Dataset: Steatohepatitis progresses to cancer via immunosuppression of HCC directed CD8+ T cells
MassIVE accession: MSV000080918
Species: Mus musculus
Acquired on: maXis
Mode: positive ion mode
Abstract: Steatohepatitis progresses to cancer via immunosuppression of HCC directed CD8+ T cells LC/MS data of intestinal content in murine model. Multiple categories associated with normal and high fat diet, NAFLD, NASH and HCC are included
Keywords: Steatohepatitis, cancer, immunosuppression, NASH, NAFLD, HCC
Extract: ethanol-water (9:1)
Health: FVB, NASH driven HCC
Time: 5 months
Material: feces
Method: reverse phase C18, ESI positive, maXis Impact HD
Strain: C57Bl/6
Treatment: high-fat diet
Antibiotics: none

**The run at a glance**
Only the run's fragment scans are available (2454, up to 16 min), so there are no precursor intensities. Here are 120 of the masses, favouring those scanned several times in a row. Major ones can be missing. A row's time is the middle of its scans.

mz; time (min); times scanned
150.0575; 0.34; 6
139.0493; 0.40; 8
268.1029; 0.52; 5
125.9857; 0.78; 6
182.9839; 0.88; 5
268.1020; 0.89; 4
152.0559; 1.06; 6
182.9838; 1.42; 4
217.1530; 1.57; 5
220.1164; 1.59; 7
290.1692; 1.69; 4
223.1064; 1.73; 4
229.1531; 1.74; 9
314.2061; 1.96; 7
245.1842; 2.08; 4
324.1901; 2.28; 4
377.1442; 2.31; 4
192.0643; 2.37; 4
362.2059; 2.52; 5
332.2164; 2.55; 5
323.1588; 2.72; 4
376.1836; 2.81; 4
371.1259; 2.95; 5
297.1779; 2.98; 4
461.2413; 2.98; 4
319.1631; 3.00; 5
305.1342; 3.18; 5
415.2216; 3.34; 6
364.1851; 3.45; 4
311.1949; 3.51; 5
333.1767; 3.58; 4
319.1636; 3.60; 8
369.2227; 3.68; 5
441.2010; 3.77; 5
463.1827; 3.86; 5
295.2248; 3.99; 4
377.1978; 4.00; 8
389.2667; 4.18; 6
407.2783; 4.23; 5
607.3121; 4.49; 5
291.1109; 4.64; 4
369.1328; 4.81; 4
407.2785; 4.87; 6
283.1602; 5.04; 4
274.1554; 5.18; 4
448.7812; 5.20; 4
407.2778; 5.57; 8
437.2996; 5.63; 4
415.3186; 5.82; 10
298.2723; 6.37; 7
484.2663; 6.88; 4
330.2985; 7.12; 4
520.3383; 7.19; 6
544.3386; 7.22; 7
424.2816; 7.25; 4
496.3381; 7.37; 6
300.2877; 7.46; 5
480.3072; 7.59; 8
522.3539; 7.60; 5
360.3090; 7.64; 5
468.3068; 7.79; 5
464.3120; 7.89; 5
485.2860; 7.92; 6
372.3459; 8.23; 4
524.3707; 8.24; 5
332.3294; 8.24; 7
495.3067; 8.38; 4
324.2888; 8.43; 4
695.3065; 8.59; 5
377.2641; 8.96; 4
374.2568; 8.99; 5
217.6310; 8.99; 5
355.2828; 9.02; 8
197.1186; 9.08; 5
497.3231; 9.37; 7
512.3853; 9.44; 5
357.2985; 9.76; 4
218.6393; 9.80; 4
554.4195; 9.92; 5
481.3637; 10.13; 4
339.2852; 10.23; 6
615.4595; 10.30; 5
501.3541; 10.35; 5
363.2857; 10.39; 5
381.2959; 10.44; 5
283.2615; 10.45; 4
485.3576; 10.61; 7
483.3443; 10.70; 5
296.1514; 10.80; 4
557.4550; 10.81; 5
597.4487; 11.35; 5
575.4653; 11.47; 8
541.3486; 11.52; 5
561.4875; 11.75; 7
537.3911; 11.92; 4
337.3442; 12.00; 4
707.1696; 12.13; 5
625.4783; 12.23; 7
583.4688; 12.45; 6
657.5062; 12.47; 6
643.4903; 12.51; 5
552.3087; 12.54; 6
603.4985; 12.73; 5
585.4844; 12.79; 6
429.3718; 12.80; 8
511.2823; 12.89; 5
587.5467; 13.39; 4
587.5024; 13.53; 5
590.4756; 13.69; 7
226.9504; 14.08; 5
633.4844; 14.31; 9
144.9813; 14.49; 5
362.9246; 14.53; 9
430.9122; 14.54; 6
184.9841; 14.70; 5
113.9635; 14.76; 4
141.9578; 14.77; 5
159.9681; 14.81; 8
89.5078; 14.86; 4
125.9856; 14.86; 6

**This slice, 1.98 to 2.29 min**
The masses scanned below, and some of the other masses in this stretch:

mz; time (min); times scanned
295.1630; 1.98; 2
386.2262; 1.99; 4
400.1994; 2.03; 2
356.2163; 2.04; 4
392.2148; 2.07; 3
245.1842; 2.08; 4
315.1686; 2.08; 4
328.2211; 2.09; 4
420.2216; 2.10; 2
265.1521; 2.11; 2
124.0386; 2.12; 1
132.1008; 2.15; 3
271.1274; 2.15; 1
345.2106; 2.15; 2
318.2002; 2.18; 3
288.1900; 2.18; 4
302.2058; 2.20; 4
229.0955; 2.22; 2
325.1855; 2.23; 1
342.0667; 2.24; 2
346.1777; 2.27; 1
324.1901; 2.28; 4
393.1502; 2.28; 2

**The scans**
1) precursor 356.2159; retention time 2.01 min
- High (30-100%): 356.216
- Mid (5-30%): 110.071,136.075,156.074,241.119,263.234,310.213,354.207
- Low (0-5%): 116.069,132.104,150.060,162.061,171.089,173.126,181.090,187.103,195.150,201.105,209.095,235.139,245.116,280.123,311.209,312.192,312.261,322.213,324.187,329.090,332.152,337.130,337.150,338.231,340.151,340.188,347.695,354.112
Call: Ion formula probably C17H30N3O5+. This scan alone may not settle the call.
Assigned peaks: 356.216: C17H30N3O5+ (precursor); 340.188: C16H26N3O5+; 324.187: C16H26N3O4+; 312.192: C15H26N3O4+; 310.213: C16H28N3O3+; 245.116: C15H17O3+; 209.095: C15H13O+; 195.150: C11H19N2O+; 173.126: C8H17N2O2+; 156.074: C6H10N3O2+; 136.075: C8H10NO+; 116.069: C5H10NO2+; 110.071: C5H8N3+

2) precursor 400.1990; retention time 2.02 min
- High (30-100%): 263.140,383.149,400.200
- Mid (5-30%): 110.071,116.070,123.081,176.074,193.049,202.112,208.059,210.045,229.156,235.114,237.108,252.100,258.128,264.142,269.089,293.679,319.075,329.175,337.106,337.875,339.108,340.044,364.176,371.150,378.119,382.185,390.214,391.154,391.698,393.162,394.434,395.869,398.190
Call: Losses from the precursor: H2O to 382.185, 2 H2O to 364.176. Small ions: 116.070 C5H10NO2+.

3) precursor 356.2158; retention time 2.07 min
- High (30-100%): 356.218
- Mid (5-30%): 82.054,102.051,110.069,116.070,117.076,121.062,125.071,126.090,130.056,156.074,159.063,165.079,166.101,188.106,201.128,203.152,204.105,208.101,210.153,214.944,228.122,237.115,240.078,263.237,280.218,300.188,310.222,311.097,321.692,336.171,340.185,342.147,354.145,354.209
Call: Ion formula probably C17H30N3O5+. This scan alone may not settle the call.

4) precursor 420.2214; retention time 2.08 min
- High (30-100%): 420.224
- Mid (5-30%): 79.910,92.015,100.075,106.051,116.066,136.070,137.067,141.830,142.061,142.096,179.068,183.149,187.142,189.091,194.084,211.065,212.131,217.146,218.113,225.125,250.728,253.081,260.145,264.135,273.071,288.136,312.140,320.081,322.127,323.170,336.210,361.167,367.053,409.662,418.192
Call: C20H30N5O5+; most likely C20H29N5O5 as [M+H]+. No structure assigned. This scan alone may not settle the call.
Assigned peaks: 420.224: C20H30N5O5+ (precursor); 323.170: C15H23N4O4+; 322.127: C17H16N5O2+; 260.145: C12H22NO5+; 253.081: C11H13N2O5+; 225.125: C16H17O+; 218.113: C8H16N3O4+; 189.091: C12H13O2+; 183.149: C10H19N2O+; 142.096: C6H12N3O+; 142.061: C5H8N3O2+; 136.070: C3H10N3O3+; 106.051: C3H8NO3+; 100.075: C5H10NO+
Structure candidates for C20H29N5O5 [M+H]+, most likely first: NC(N)=NCCCCC(=O)NC(Cc1ccc(O)cc1)C(=O)N1CCCC1C(=O)O (in silico), p=0.19; not listed, p=0.81

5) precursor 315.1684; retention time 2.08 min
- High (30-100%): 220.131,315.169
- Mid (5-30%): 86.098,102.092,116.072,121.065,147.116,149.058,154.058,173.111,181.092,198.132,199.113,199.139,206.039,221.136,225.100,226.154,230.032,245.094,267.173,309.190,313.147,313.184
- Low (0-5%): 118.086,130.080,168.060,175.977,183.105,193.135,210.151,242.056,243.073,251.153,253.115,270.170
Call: Losses from the precursor: CH2O2 + H2O to 251.153. Small ions: 118.086 C5H12NO2+, 86.098 C5H12N+.

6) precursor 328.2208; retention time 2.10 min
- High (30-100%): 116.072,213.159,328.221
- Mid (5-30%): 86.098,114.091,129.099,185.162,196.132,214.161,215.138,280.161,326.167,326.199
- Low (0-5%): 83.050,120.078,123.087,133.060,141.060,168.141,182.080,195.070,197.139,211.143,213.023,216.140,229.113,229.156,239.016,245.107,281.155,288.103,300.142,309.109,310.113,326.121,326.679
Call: Tentatively Ile-Val-Pro, CCC(C)C(N)C(=O)NC(C(=O)N1CCCC1C(=O)O)C(C)C or a related isomer (C16H29N3O4, [M+H]+).
Assigned peaks: 328.221: C16H30N3O4+ (precursor); 215.138: C10H19N2O3+; 213.159: C11H21N2O2+; 211.143: C11H19N2O2+; 196.132: C11H18NO2+; 185.162: C10H21N2O+; 182.080: C9H12NO3+; 133.060: C4H9N2O3+; 116.072: C5H10NO2+; 114.091: C6H12NO+; 83.050: C5H7O+
Structure candidates for C16H29N3O4 [M+H]+, most likely first: Leu-Val-Pro, CC(C)CC(N)C(=O)NC(C(=O)N1CCCC1C(=O)O)C(C)C, p=0.06; Ile-Val-Pro, CCC(C)C(N)C(=O)NC(C(=O)N1CCCC1C(=O)O)C(C)C, p=0.06; not listed, p=0.88

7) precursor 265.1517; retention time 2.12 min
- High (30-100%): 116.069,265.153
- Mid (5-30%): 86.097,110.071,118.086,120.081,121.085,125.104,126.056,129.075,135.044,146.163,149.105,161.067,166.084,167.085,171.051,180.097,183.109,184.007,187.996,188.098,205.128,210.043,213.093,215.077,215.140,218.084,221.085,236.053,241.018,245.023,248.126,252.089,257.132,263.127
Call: Ion formula C14H21N2O3+; adduct and structure open. This scan alone may not settle the call.

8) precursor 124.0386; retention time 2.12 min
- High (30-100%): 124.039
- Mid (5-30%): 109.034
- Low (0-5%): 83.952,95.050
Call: Ion formula probably C6H6NO2+.

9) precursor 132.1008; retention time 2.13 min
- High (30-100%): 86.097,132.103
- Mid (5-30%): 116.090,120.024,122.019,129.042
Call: C6H14NO2+; most likely C6H13NO2 as [M+H]+. No structure assigned. Likely class: Carboxylic acids and derivatives.
Assigned peaks: 132.103: C6H14NO2+ (precursor); 86.097: C5H12N+

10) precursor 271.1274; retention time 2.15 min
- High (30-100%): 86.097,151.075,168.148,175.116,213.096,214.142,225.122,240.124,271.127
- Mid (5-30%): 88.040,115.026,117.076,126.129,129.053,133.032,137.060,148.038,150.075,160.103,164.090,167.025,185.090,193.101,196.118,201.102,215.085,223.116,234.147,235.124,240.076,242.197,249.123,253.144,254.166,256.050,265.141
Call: Losses from the precursor: CH2O2 to 225.122. Small ions: 88.040 C3H6NO2+, 86.097 C5H12N+.

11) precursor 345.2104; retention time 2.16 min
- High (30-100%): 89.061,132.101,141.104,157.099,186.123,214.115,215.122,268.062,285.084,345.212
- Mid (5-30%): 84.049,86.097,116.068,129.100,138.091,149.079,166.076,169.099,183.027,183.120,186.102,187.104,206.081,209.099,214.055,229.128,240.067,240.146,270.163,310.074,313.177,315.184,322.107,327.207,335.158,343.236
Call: Ion formula C15H29N4O5+; adduct and structure open. This scan alone may not settle the call.

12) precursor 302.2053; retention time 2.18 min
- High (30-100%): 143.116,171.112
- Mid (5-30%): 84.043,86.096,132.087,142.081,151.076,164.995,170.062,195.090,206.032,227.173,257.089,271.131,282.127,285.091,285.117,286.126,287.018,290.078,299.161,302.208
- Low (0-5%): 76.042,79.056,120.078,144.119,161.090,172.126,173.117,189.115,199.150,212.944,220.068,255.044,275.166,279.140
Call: C14H28N3O4+; most likely C14H27N3O4 as [M+H]+. No structure assigned. This scan alone may not settle the call.
Assigned peaks: 302.208: C14H28N3O4+ (precursor); 227.173: C12H23N2O2+; 171.112: C8H15N2O2+; 161.090: C6H13N2O3+; 151.076: C9H11O2+; 143.116: C7H15N2O+; 86.096: C5H12N+; 84.043: C4H6NO+; 79.056: C6H7+
Structure candidates for C14H27N3O4 [M+H]+, most likely first: Ala-Leu-Val, CC(C)CC(NC(=O)C(C)N)C(=O)NC(C(=O)O)C(C)C, p=0.16; Ala-Ile-Val, CCC(C)C(NC(=O)C(C)N)C(=O)NC(C(=O)O)C(C)C, p=0.08; Ala-Val-Leu, CC(C)CC(NC(=O)C(NC(=O)C(C)N)C(C)C)C(=O)O, p=0.03; not listed, p=0.73

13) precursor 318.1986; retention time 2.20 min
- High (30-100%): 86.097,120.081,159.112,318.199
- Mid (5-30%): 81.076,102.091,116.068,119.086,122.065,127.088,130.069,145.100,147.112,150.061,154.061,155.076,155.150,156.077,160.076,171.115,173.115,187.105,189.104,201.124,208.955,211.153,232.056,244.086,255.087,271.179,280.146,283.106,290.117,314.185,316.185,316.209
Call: C14H28N3O5+; most likely C14H27N3O5 as [M+H]+. No structure assigned. This scan alone may not settle the call.
Assigned peaks: 318.199: C14H28N3O5+ (precursor); 187.105: C8H15N2O3+; 173.115: C9H17O3+; 171.115: C13H15+; 160.076: C10H10NO+; 159.112: C7H15N2O2+; 147.112: C6H15N2O2+; 145.100: C11H13+; 127.088: C6H11N2O+; 120.081: C8H10N+; 119.086: C9H11+; 116.068: C5H10NO2+; 102.091: C5H12NO+; 86.097: C5H12N+

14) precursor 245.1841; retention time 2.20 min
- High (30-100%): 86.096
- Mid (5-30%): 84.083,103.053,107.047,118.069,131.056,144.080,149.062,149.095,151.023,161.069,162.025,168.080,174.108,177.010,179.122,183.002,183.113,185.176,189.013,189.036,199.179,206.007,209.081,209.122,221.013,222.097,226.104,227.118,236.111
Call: Ion formula C12H25N2O3+; adduct and structure open. This scan alone may not settle the call.

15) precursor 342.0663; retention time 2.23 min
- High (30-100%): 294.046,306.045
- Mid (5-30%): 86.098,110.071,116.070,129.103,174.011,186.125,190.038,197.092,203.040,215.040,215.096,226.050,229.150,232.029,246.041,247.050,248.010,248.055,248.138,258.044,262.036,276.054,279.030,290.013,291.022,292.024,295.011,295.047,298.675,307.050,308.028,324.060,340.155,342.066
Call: Losses from the precursor: 2 H2O to 306.045. Small ions: 116.070 C5H10NO2+.

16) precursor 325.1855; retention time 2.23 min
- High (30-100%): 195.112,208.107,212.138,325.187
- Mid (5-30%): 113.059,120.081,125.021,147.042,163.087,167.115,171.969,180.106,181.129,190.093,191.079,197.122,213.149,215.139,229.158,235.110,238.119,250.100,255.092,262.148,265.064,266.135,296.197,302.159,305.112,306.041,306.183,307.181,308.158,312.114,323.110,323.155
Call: Ion formula probably C15H25N4O4+. This ion alone may not settle the call.
Assigned peaks: 325.187: C15H25N4O4+ (precursor); 308.158: C15H22N3O4+; 266.135: C14H20NO4+; 238.119: C11H16N3O3+; 215.139: C10H19N2O3+; 213.149: C12H21O3+; 212.138: C10H18N3O2+; 208.107: C10H14N3O2+; 197.122: C5H17N4O4+; 195.112: C10H15N2O2+; 191.079: C10H11N2O2+; 181.129: C5H17N4O3+; 167.115: C4H15N4O3+; 163.087: C9H11N2O+; 147.042: C9H7O2+; 120.081: C8H10N+; 113.059: C6H9O2+

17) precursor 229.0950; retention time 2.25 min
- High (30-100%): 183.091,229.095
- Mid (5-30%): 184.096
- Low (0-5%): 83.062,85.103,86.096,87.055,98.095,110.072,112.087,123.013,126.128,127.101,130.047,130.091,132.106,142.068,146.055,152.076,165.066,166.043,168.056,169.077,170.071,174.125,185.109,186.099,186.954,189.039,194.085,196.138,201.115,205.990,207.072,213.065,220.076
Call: Tentatively CC1=NC(C(=O)O)Cc2c1[nH]c1ccccc21 (C13H12N2O2, [M+H]+). This scan alone may not settle the call.
Assigned peaks: 229.095: C13H13N2O2+ (precursor); 213.065: C12H9N2O2+; 183.091: C12H11N2+; 87.055: C3H7N2O+
Structure candidates for C13H12N2O2 [M+H]+, most likely first: CC1=NC(C(=O)O)Cc2c1[nH]c1ccccc21, p=0.56; not listed, p=0.44

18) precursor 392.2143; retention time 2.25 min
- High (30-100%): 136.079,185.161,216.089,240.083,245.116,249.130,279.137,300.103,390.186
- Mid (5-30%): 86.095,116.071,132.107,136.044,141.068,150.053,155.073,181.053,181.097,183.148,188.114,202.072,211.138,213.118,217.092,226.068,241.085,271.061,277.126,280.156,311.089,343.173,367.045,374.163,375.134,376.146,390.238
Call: Ion formula probably C20H30N3O5+. This scan alone may not settle the call.
Assigned peaks: 279.137: C19H19O2+; 245.116: C15H17O3+; 240.083: C11H14NO5+; 226.068: C10H12NO5+; 202.072: C8H12NO5+; 183.148: C10H19N2O+; 181.097: C9H13N2O2+; 150.053: C8H8NO2+; 141.068: C11H9+; 116.071: C5H10NO2+; 86.095: C5H12N+
Structure candidates for C20H29N3O5 [M+H]+, most likely first: Leu-Tyr-Pro, CC(C)CC(N)C(=O)NC(Cc1ccc(O)cc1)C(=O)N1CCCC1C(=O)O, p=0.14; Tyr-Leu-Pro, CC(C)CC(NC(=O)C(N)Cc1ccc(O)cc1)C(=O)N1CCCC1C(=O)O, p=0.11; Ile-Tyr-Pro, CCC(C)C(N)C(=O)NC(Cc1ccc(O)cc1)C(=O)N1CCCC1C(=O)O, p=0.09; Tyr-Ile-Pro, CCC(C)C(NC(=O)C(N)Cc1ccc(O)cc1)C(=O)N1CCCC1C(=O)O, p=0.09; not listed, p=0.57

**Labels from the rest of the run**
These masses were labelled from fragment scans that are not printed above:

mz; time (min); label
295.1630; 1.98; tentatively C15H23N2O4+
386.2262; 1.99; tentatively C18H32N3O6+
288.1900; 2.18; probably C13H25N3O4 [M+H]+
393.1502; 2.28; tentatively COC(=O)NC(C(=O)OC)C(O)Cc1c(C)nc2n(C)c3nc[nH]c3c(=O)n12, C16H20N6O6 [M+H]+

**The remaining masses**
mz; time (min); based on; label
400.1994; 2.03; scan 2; unlabelled
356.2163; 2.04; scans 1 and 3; tentatively C17H30N3O5+
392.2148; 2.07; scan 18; tentatively C20H30N3O5+
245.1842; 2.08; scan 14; probably C12H25N2O3+
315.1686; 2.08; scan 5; unlabelled
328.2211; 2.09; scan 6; tentatively Ile-Val-Pro or an isomer, C16H29N3O4 [M+H]+
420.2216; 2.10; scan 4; probably C20H29N5O5 [M+H]+
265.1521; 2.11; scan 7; probably C14H21N2O3+
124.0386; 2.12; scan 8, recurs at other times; tentatively C6H6NO2+ (perhaps background, or a peak's tail)
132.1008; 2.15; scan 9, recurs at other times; probably C6H13NO2 [M+H]+ (perhaps background, or a peak's tail)
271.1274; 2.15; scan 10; unlabelled
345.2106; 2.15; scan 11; probably C15H29N4O5+
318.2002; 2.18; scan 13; probably C14H27N3O5 [M+H]+
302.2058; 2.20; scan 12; probably C14H27N3O4 [M+H]+
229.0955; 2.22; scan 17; tentatively CC1=NC(C(=O)O)Cc2c1[nH]c1ccccc21, C13H12N2O2 [M+H]+
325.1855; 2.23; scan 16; tentatively C15H25N4O4+
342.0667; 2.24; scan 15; unlabelled
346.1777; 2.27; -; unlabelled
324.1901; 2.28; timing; probably [M+Na]+ of the molecule that gives 302.2058 (C14H27N3O4)

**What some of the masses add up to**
- At 2.20 min, 2 masses probably come from one molecule, C14H27N3O4: 302.2058 [M+H]+ and 324.1901 [M+Na]+.